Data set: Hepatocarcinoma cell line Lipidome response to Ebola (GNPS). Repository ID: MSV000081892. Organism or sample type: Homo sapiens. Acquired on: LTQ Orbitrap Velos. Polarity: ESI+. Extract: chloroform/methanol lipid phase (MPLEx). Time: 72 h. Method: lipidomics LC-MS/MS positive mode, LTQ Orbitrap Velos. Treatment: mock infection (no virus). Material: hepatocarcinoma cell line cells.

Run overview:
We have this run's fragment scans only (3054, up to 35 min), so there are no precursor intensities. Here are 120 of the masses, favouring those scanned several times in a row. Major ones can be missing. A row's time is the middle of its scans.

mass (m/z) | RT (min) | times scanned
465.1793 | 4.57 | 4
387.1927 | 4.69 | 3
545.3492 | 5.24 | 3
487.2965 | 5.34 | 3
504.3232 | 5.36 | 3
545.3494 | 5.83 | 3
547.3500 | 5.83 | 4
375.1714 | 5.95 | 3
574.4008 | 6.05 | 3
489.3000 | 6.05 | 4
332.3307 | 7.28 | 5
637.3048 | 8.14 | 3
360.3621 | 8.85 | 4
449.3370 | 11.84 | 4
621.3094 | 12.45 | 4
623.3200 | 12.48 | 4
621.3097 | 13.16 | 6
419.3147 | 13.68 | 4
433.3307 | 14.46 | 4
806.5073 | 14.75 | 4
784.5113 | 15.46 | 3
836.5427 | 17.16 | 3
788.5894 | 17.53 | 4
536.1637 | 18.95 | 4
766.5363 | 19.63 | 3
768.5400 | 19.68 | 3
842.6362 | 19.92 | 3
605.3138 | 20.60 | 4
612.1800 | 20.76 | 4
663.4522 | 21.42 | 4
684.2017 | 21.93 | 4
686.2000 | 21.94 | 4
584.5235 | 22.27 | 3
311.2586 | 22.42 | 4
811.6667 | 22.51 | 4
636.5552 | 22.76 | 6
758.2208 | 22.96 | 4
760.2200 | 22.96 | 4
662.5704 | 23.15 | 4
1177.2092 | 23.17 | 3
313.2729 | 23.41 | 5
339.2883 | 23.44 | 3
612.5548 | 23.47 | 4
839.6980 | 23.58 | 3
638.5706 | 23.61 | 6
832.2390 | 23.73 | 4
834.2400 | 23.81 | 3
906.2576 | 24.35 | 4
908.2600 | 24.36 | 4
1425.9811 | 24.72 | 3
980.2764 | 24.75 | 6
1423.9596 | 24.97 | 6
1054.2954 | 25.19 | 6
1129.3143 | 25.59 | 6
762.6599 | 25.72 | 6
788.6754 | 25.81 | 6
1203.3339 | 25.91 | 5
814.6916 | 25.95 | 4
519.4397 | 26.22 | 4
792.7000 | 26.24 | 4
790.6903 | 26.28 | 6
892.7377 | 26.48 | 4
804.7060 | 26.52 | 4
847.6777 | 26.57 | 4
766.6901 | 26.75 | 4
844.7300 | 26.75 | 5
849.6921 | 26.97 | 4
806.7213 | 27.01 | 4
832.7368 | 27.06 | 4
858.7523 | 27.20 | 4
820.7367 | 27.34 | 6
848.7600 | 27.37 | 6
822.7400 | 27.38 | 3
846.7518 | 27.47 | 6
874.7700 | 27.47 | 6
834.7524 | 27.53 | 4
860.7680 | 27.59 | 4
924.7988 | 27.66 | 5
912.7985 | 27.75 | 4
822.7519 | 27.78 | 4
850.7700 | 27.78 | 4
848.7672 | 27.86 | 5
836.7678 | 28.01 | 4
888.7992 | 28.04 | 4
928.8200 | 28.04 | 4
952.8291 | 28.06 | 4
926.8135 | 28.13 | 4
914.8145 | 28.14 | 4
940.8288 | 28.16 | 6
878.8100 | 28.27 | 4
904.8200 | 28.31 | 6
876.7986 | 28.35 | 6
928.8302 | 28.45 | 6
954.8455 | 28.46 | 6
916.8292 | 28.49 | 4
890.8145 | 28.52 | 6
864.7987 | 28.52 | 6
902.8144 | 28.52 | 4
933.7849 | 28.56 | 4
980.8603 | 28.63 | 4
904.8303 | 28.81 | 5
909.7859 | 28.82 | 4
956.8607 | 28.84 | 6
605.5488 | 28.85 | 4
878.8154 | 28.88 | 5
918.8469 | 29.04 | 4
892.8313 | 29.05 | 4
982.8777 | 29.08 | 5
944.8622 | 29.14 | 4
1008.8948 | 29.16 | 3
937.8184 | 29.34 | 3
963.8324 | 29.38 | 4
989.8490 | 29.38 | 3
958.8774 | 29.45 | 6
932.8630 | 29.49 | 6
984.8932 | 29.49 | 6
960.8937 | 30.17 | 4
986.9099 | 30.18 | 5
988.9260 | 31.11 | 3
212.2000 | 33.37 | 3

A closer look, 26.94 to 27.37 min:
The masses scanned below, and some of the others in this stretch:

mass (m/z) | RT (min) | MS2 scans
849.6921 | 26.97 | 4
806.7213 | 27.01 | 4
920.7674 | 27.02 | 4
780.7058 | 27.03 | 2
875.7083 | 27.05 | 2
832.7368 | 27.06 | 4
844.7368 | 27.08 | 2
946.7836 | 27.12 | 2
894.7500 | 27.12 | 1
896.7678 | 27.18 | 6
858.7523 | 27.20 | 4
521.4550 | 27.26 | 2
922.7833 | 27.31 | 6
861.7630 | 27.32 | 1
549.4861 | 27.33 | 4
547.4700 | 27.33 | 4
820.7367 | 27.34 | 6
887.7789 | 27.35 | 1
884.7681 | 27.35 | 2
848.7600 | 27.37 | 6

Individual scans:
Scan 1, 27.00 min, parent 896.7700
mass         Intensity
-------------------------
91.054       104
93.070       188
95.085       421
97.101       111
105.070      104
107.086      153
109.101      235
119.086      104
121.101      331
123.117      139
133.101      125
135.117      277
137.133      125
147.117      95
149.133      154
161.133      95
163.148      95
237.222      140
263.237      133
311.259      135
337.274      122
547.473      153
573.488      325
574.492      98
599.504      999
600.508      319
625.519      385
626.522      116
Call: [M+NH4]+ of TG 54:6, C57H98O6 (rule-based lipid annotation).
Fragment ions:
- 91.054 C7H7+
- 93.070 C7H9+
- 95.085 C7H11+
- 97.101 C7H13+
- 105.070 C8H9+
- 107.086 C8H11+
- 109.101 C8H13+
- 119.086 C9H11+
- 121.101 C9H13+
- 123.117 C9H15+
- 133.101 C10H13+
- 135.117 C10H15+
- 137.133 C10H17+
- 147.117 C11H15+
- 149.133 C11H17+
- 161.133 C12H17+
- 163.148 C12H19+
- 237.222 C16H29O+
- 263.237 C18H31O+
- 311.259 C19H35O3+
- 337.274 C21H37O3+
- 547.473 C35H63O4+
- 573.488 C37H65O4+
- 599.504 C39H67O4+
- 625.519 C41H69O4+

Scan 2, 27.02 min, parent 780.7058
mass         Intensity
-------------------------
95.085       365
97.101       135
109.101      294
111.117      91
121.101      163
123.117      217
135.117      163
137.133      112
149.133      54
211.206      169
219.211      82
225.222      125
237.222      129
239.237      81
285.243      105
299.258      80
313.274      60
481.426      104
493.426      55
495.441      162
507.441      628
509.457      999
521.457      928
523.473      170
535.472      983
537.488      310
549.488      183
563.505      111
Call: Lipid: TG 45:1 (C48H90O6, [M+NH4]+).
Fragment ions:
- 95.085 C7H11+
- 97.101 C7H13+
- 109.101 C8H13+
- 111.117 C8H15+
- 121.101 C9H13+
- 123.117 C9H15+
- 135.117 C10H15+
- 137.133 C10H17+
- 149.133 C11H17+
- 211.206 C14H27O+
- 219.211 C16H27+
- 225.222 C15H29O+
- 237.222 C16H29O+
- 239.237 C16H31O+
- 285.243 C17H33O3+
- 299.258 C18H35O3+
- 313.274 C19H37O3+
- 481.426 C30H57O4+
- 493.426 C31H57O4+
- 495.441 C31H59O4+
- 507.441 C32H59O4+
- 509.457 C32H61O4+
- 521.457 C33H61O4+
- 523.473 C33H63O4+
- 535.472 C34H63O4+
- 537.488 C34H65O4+
- 549.488 C35H65O4+
- 563.505 C36H67O4+

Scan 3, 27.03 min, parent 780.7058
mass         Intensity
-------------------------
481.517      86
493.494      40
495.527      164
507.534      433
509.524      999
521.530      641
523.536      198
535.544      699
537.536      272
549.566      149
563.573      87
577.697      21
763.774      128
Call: Ion formula C48H94NO6+; adduct and structure open. A better scan would help confirm this.

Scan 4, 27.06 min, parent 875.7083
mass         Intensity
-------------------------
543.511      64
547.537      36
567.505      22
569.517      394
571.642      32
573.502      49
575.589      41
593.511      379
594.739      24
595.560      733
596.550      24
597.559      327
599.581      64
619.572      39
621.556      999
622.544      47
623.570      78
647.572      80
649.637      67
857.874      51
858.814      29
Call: Best ion formula, uncertain: C55H96NaO6+.
Fragment ions:
- 543.511 C35H68NaO2+
- 621.556 C41H74NaO2+
- 647.572 C43H76NaO2+

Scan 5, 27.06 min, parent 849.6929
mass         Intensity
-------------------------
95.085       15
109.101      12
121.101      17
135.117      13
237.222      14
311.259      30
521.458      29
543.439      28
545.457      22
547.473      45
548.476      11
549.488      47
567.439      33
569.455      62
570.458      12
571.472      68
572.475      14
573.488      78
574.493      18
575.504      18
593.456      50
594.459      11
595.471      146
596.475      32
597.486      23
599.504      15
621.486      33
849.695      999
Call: Ion C53H94NaO6+, likely [M+Na]+ of C53H94O6; structure open. Class: Glycerolipids.
Fragment ions:
- 95.085 C7H11+
- 109.101 C8H13+
- 121.101 C9H13+
- 135.117 C10H15+
- 237.222 C16H29O+
- 311.259 C19H35O3+
- 521.458 C33H61O4+
- 545.457 C35H61O4+
- 547.473 C35H63O4+
- 549.488 C35H65O4+
- 573.488 C37H65O4+
- 575.504 C37H67O4+
- 593.456 C37H62NaO4+
- 599.504 C39H67O4+
- 621.486 C39H66NaO4+
- 849.695 C53H94NaO6+ precursor

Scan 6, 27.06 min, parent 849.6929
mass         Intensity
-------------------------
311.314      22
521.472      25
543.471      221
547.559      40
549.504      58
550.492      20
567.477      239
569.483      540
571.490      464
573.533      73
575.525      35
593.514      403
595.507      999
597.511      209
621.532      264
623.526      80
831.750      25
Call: Ion formula C53H94NaO6+; adduct and structure open. A better scan would help confirm this.

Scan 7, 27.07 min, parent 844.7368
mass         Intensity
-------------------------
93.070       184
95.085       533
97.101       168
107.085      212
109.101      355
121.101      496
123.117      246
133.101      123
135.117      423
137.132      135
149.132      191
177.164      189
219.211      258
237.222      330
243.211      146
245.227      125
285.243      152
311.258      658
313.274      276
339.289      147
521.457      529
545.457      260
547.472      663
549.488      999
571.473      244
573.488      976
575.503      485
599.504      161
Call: Level 3: TG 50:4 | C53H94O6 | [M+NH4]+.
Fragment ions:
- 93.070 C7H9+
- 95.085 C7H11+
- 97.101 C7H13+
- 107.085 C8H11+
- 109.101 C8H13+
- 121.101 C9H13+
- 123.117 C9H15+
- 133.101 C10H13+
- 135.117 C10H15+
- 137.132 C10H17+
- 149.132 C11H17+
- 177.164 C13H21+
- 219.211 C16H27+
- 237.222 C16H29O+
- 243.211 C18H27+
- 245.227 C18H29+
- 285.243 C17H33O3+
- 311.258 C19H35O3+
- 313.274 C19H37O3+
- 339.289 C21H39O3+
- 521.457 C33H61O4+
- 545.457 C35H61O4+
- 547.472 C35H63O4+
- 549.488 C35H65O4+
- 571.473 C37H63O4+
- 573.488 C37H65O4+
- 575.503 C37H67O4+
- 599.504 C39H67O4+

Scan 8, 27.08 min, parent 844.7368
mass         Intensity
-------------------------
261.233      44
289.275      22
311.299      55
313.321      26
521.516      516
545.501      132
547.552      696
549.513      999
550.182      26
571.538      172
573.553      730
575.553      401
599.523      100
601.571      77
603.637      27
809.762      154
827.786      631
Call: Best ion formula, uncertain: C53H98NO6+. A better scan would help confirm this.

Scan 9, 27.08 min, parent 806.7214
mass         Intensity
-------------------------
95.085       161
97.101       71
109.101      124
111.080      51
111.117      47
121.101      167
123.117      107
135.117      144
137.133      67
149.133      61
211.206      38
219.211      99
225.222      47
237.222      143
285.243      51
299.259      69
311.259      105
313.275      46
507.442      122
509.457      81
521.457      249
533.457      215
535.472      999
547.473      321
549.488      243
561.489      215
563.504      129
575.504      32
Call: triacylglycerol; TG 47:2; C50H92O6; [M+NH4]+.
Fragment ions:
- 95.085 C7H11+
- 97.101 C7H13+
- 109.101 C8H13+
- 111.080 C7H11O+
- 111.117 C8H15+
- 121.101 C9H13+
- 123.117 C9H15+
- 135.117 C10H15+
- 137.133 C10H17+
- 149.133 C11H17+
- 219.211 C16H27+
- 225.222 C15H29O+
- 237.222 C16H29O+
- 285.243 C17H33O3+
- 299.259 C18H35O3+
- 311.259 C19H35O3+
- 313.275 C19H37O3+
- 507.442 C32H59O4+
- 509.457 C32H61O4+
- 521.457 C33H61O4+
- 533.457 C34H61O4+
- 535.472 C34H63O4+
- 547.473 C35H63O4+
- 549.488 C35H65O4+
- 561.489 C36H65O4+
- 563.504 C36H67O4+

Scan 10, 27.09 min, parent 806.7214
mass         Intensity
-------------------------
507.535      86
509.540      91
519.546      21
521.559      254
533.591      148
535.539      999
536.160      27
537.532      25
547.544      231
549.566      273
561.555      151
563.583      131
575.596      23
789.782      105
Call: Best ion formula, uncertain: C50H96NO6+. A better scan would help confirm this.

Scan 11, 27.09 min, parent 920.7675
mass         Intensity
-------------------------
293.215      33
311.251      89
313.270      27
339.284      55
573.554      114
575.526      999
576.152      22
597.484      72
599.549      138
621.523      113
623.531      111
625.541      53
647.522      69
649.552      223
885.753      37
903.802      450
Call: Best ion formula, uncertain: C59H102NO6+.
Fragment ions:
- 575.526 C34H71O6+
- 621.523 C42H69O3+
- 625.541 C38H73O6+
- 647.522 C40H71O6+

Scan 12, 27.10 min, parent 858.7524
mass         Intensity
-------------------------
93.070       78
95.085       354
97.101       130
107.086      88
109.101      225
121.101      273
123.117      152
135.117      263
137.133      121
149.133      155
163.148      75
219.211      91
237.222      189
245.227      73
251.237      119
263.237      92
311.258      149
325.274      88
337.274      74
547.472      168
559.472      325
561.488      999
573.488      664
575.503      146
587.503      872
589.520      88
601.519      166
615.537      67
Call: [M+NH4]+ of TG 51:4, C54H96O6 (rule-based lipid annotation). Only the total of carbons and double bonds is known.
Fragment ions:
- 93.070 C7H9+
- 95.085 C7H11+
- 97.101 C7H13+
- 107.086 C8H11+
- 109.101 C8H13+
- 121.101 C9H13+
- 123.117 C9H15+
- 135.117 C10H15+
- 137.133 C10H17+
- 149.133 C11H17+
- 163.148 C12H19+
- 219.211 C16H27+
- 237.222 C16H29O+
- 245.227 C18H29+
- 251.237 C17H31O+
- 263.237 C18H31O+
- 311.258 C19H35O3+
- 325.274 C20H37O3+
- 337.274 C21H37O3+
- 547.472 C35H63O4+
- 559.472 C36H63O4+
- 561.488 C36H65O4+
- 573.488 C37H65O4+
- 575.503 C37H67O4+
- 587.503 C38H67O4+
- 589.520 C38H69O4+
- 601.519 C39H69O4+
- 615.537 C40H71O4+

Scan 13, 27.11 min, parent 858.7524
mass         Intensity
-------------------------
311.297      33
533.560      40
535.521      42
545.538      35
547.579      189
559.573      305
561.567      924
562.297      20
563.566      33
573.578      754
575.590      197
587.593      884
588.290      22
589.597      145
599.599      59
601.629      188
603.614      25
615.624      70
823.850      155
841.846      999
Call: Best ion formula, uncertain: C54H100NO6+. A better scan would help confirm this.

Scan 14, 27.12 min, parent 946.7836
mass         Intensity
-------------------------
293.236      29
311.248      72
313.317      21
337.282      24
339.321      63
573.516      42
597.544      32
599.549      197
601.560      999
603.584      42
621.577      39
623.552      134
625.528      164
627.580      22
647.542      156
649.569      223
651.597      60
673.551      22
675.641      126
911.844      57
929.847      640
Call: Ion formula C61H104NO6+; adduct and structure open. Class: Glycerolipids.
Fragment ions:
- 601.560 C43H71N+•
- 603.584 C44H75+
- 647.542 C44H71O3+
- 675.641 C48H83O+

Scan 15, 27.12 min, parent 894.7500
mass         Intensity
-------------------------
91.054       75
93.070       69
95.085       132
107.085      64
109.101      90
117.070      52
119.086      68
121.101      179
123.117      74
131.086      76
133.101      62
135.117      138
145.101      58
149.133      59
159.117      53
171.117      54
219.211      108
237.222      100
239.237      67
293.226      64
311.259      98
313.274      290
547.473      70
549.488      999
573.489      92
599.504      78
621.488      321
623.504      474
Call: triacylglycerol; TG 54:7; C57H96O6; [M+NH4]+.
Fragment ions:
- 91.054 C7H7+
- 93.070 C7H9+
- 95.085 C7H11+
- 107.085 C8H11+
- 109.101 C8H13+
- 117.070 C9H9+
- 119.086 C9H11+
- 121.101 C9H13+
- 123.117 C9H15+
- 131.086 C10H11+
- 133.101 C10H13+
- 135.117 C10H15+
- 145.101 C11H13+
- 149.133 C11H17+
- 159.117 C12H15+
- 171.117 C13H15+
- 219.211 C16H27+
- 237.222 C16H29O+
- 239.237 C16H31O+
- 293.226 C22H29+
- 311.259 C19H35O3+
- 313.274 C19H37O3+
- 547.473 C35H63O4+
- 549.488 C35H65O4+
- 573.489 C37H65O4+
- 599.504 C39H67O4+
- 621.488 C41H65O4+
- 623.504 C41H67O4+

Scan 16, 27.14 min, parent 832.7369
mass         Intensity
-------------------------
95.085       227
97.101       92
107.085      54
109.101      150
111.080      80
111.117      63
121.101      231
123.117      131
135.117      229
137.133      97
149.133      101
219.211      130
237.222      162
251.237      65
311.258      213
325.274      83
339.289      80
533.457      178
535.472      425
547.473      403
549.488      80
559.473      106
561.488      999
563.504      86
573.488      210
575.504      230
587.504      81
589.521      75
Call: triacylglycerol; TG 49:3; C52H94O6; [M+NH4]+.
Fragment ions:
- 95.085 C7H11+
- 97.101 C7H13+
- 107.085 C8H11+
- 109.101 C8H13+
- 111.080 C7H11O+
- 111.117 C8H15+
- 121.101 C9H13+
- 123.117 C9H15+
- 135.117 C10H15+
- 137.133 C10H17+
- 149.133 C11H17+
- 219.211 C16H27+
- 237.222 C16H29O+
- 251.237 C17H31O+
- 311.258 C19H35O3+
- 325.274 C20H37O3+
- 339.289 C21H39O3+
- 533.457 C34H61O4+
- 535.472 C34H63O4+
- 547.473 C35H63O4+
- 549.488 C35H65O4+
- 559.473 C36H63O4+
- 561.488 C36H65O4+
- 563.504 C36H67O4+
- 573.488 C37H65O4+
- 575.504 C37H67O4+
- 587.504 C38H67O4+
- 589.521 C38H69O4+

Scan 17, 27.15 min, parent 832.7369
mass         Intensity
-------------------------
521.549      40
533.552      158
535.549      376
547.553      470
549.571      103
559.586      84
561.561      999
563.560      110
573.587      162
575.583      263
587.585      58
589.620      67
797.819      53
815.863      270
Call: Best ion formula, uncertain: C52H98NO6+.

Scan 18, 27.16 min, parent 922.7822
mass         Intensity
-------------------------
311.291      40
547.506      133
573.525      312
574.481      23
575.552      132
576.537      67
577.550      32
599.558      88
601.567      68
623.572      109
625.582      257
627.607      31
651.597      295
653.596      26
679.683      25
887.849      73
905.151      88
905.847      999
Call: Best ion formula, uncertain: C59H104NO6+.

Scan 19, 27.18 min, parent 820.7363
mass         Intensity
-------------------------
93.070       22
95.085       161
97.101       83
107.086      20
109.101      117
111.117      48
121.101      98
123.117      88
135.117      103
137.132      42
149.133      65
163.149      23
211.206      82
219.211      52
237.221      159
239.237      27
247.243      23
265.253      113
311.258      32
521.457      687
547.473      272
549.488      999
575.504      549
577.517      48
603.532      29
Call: triacylglycerol; TG 48:2; C51H94O6; [M+NH4]+.
Fragment ions:
- 95.085 C7H11+
- 97.101 C7H13+
- 109.101 C8H13+
- 111.117 C8H15+
- 121.101 C9H13+
- 123.117 C9H15+
- 135.117 C10H15+
- 137.132 C10H17+
- 149.133 C11H17+
- 211.206 C14H27O+
- 219.211 C16H27+
- 237.221 C16H29O+
- 265.253 C18H33O+
- 521.457 C33H61O4+
- 547.473 C35H63O4+
- 549.488 C35H65O4+
- 575.504 C37H67O4+
- 577.517 C37H69O4+

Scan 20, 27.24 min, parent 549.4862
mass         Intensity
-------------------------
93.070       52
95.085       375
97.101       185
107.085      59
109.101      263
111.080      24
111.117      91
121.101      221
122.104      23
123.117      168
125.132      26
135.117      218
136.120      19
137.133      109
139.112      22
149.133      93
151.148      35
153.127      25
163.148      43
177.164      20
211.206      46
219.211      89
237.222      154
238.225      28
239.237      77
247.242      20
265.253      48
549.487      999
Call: Ion formula C35H65O4+; adduct and structure open.
Fragment ions:
- 93.070 C7H9+
- 95.085 C7H11+
- 97.101 C7H13+
- 107.085 C8H11+
- 109.101 C8H13+
- 111.080 C7H11O+
- 111.117 C8H15+
- 121.101 C9H13+
- 123.117 C9H15+
- 125.132 C9H17+
- 135.117 C10H15+
- 137.133 C10H17+
- 139.112 C9H15O+
- 149.133 C11H17+
- 151.148 C11H19+
- 153.127 C10H17O+
- 163.148 C12H19+
- 177.164 C13H21+
- 211.206 C14H27O+
- 219.211 C16H27+
- 237.222 C16H29O+
- 239.237 C16H31O+
- 247.242 C18H31+
- 265.253 C18H33O+
- 549.487 C35H65O4+ precursor

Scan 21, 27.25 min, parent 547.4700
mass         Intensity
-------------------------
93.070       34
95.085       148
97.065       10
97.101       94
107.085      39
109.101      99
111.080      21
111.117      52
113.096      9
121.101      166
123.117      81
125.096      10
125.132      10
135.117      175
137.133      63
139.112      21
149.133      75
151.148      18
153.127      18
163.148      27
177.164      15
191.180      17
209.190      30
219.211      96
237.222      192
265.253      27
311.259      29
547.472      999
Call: Ion formula C35H63O4+; adduct and structure open.
Fragment ions:
- 93.070 C7H9+
- 95.085 C7H11+
- 97.065 C6H9O+
- 97.101 C7H13+
- 107.085 C8H11+
- 109.101 C8H13+
- 111.080 C7H11O+
- 111.117 C8H15+
- 113.096 C7H13O+
- 121.101 C9H13+
- 123.117 C9H15+
- 125.096 C8H13O+
- 125.132 C9H17+
- 135.117 C10H15+
- 137.133 C10H17+
- 139.112 C9H15O+
- 149.133 C11H17+
- 151.148 C11H19+
- 153.127 C10H17O+
- 163.148 C12H19+
- 177.164 C13H21+
- 191.180 C14H23+
- 209.190 C14H25O+
- 219.211 C16H27+
- 237.222 C16H29O+
- 265.253 C18H33O+
- 311.259 C19H35O3+
- 547.472 C35H63O4+ precursor

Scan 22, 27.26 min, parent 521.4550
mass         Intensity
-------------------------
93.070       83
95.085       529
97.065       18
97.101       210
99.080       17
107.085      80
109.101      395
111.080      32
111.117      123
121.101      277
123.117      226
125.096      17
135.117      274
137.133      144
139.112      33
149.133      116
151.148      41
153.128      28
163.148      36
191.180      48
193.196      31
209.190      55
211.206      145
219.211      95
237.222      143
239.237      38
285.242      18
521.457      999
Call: Ion formula C33H61O4+; adduct and structure open.
Fragment ions:
- 93.070 C7H9+
- 95.085 C7H11+
- 97.101 C7H13+
- 107.085 C8H11+
- 109.101 C8H13+
- 111.080 C7H11O+
- 111.117 C8H15+
- 121.101 C9H13+
- 123.117 C9H15+
- 135.117 C10H15+
- 137.133 C10H17+
- 139.112 C9H15O+
- 149.133 C11H17+
- 151.148 C11H19+
- 153.128 C10H17O+
- 163.148 C12H19+
- 191.180 C14H23+
- 193.196 C14H25+
- 209.190 C14H25O+
- 211.206 C14H27O+
- 219.211 C16H27+
- 237.222 C16H29O+
- 239.237 C16H31O+
- 521.457 C33H61O4+ precursor

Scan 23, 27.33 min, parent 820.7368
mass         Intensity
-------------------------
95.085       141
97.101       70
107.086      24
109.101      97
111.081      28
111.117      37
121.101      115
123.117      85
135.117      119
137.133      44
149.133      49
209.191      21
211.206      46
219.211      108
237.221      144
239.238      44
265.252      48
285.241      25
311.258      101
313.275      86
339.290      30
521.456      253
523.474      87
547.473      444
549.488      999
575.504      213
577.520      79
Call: [M+NH4]+ of TG 48:2, C51H94O6 (rule-based lipid annotation).
Fragment ions:
- 95.085 C7H11+
- 97.101 C7H13+
- 109.101 C8H13+
- 121.101 C9H13+
- 123.117 C9H15+
- 135.117 C10H15+
- 137.133 C10H17+
- 149.133 C11H17+
- 211.206 C14H27O+
- 219.211 C16H27+
- 237.221 C16H29O+
- 239.238 C16H31O+
- 265.252 C18H33O+
- 311.258 C19H35O3+
- 313.275 C19H37O3+
- 521.456 C33H61O4+
- 523.474 C33H63O4+
- 547.473 C35H63O4+
- 549.488 C35H65O4+
- 575.504 C37H67O4+
- 577.520 C37H69O4+

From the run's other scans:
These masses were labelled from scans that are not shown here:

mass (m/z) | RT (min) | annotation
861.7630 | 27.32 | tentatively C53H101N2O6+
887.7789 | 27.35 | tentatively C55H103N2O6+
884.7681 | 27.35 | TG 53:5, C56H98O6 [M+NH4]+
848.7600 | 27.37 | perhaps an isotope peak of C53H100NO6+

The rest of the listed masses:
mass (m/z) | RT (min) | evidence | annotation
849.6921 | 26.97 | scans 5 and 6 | probably C53H94O6 [M+Na]+
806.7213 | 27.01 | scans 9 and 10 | TG 47:2, C50H92O6 [M+NH4]+
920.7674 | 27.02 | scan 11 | tentatively C59H102NO6+
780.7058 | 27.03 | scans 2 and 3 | TG 45:1, C48H90O6 [M+NH4]+
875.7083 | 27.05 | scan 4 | tentatively C55H96NaO6+
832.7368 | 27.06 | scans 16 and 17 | TG 49:3, C52H94O6 [M+NH4]+
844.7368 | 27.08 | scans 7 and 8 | TG 50:4, C53H94O6 [M+NH4]+
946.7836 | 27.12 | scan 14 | C61H104NO6+
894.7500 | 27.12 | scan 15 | TG 54:7, C57H96O6 [M+NH4]+
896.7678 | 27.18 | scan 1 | TG 54:6, C57H98O6 [M+NH4]+
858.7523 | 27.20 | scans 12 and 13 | TG 51:4, C54H96O6 [M+NH4]+
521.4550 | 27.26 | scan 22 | C33H61O4+
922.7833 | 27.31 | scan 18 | tentatively C59H104NO6+
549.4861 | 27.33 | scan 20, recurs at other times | C35H65O4+ (perhaps background, or a peak's tail)
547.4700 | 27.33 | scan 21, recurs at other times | C35H63O4+ (perhaps background, or a peak's tail)
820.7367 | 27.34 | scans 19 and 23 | TG 48:2, C51H94O6 [M+NH4]+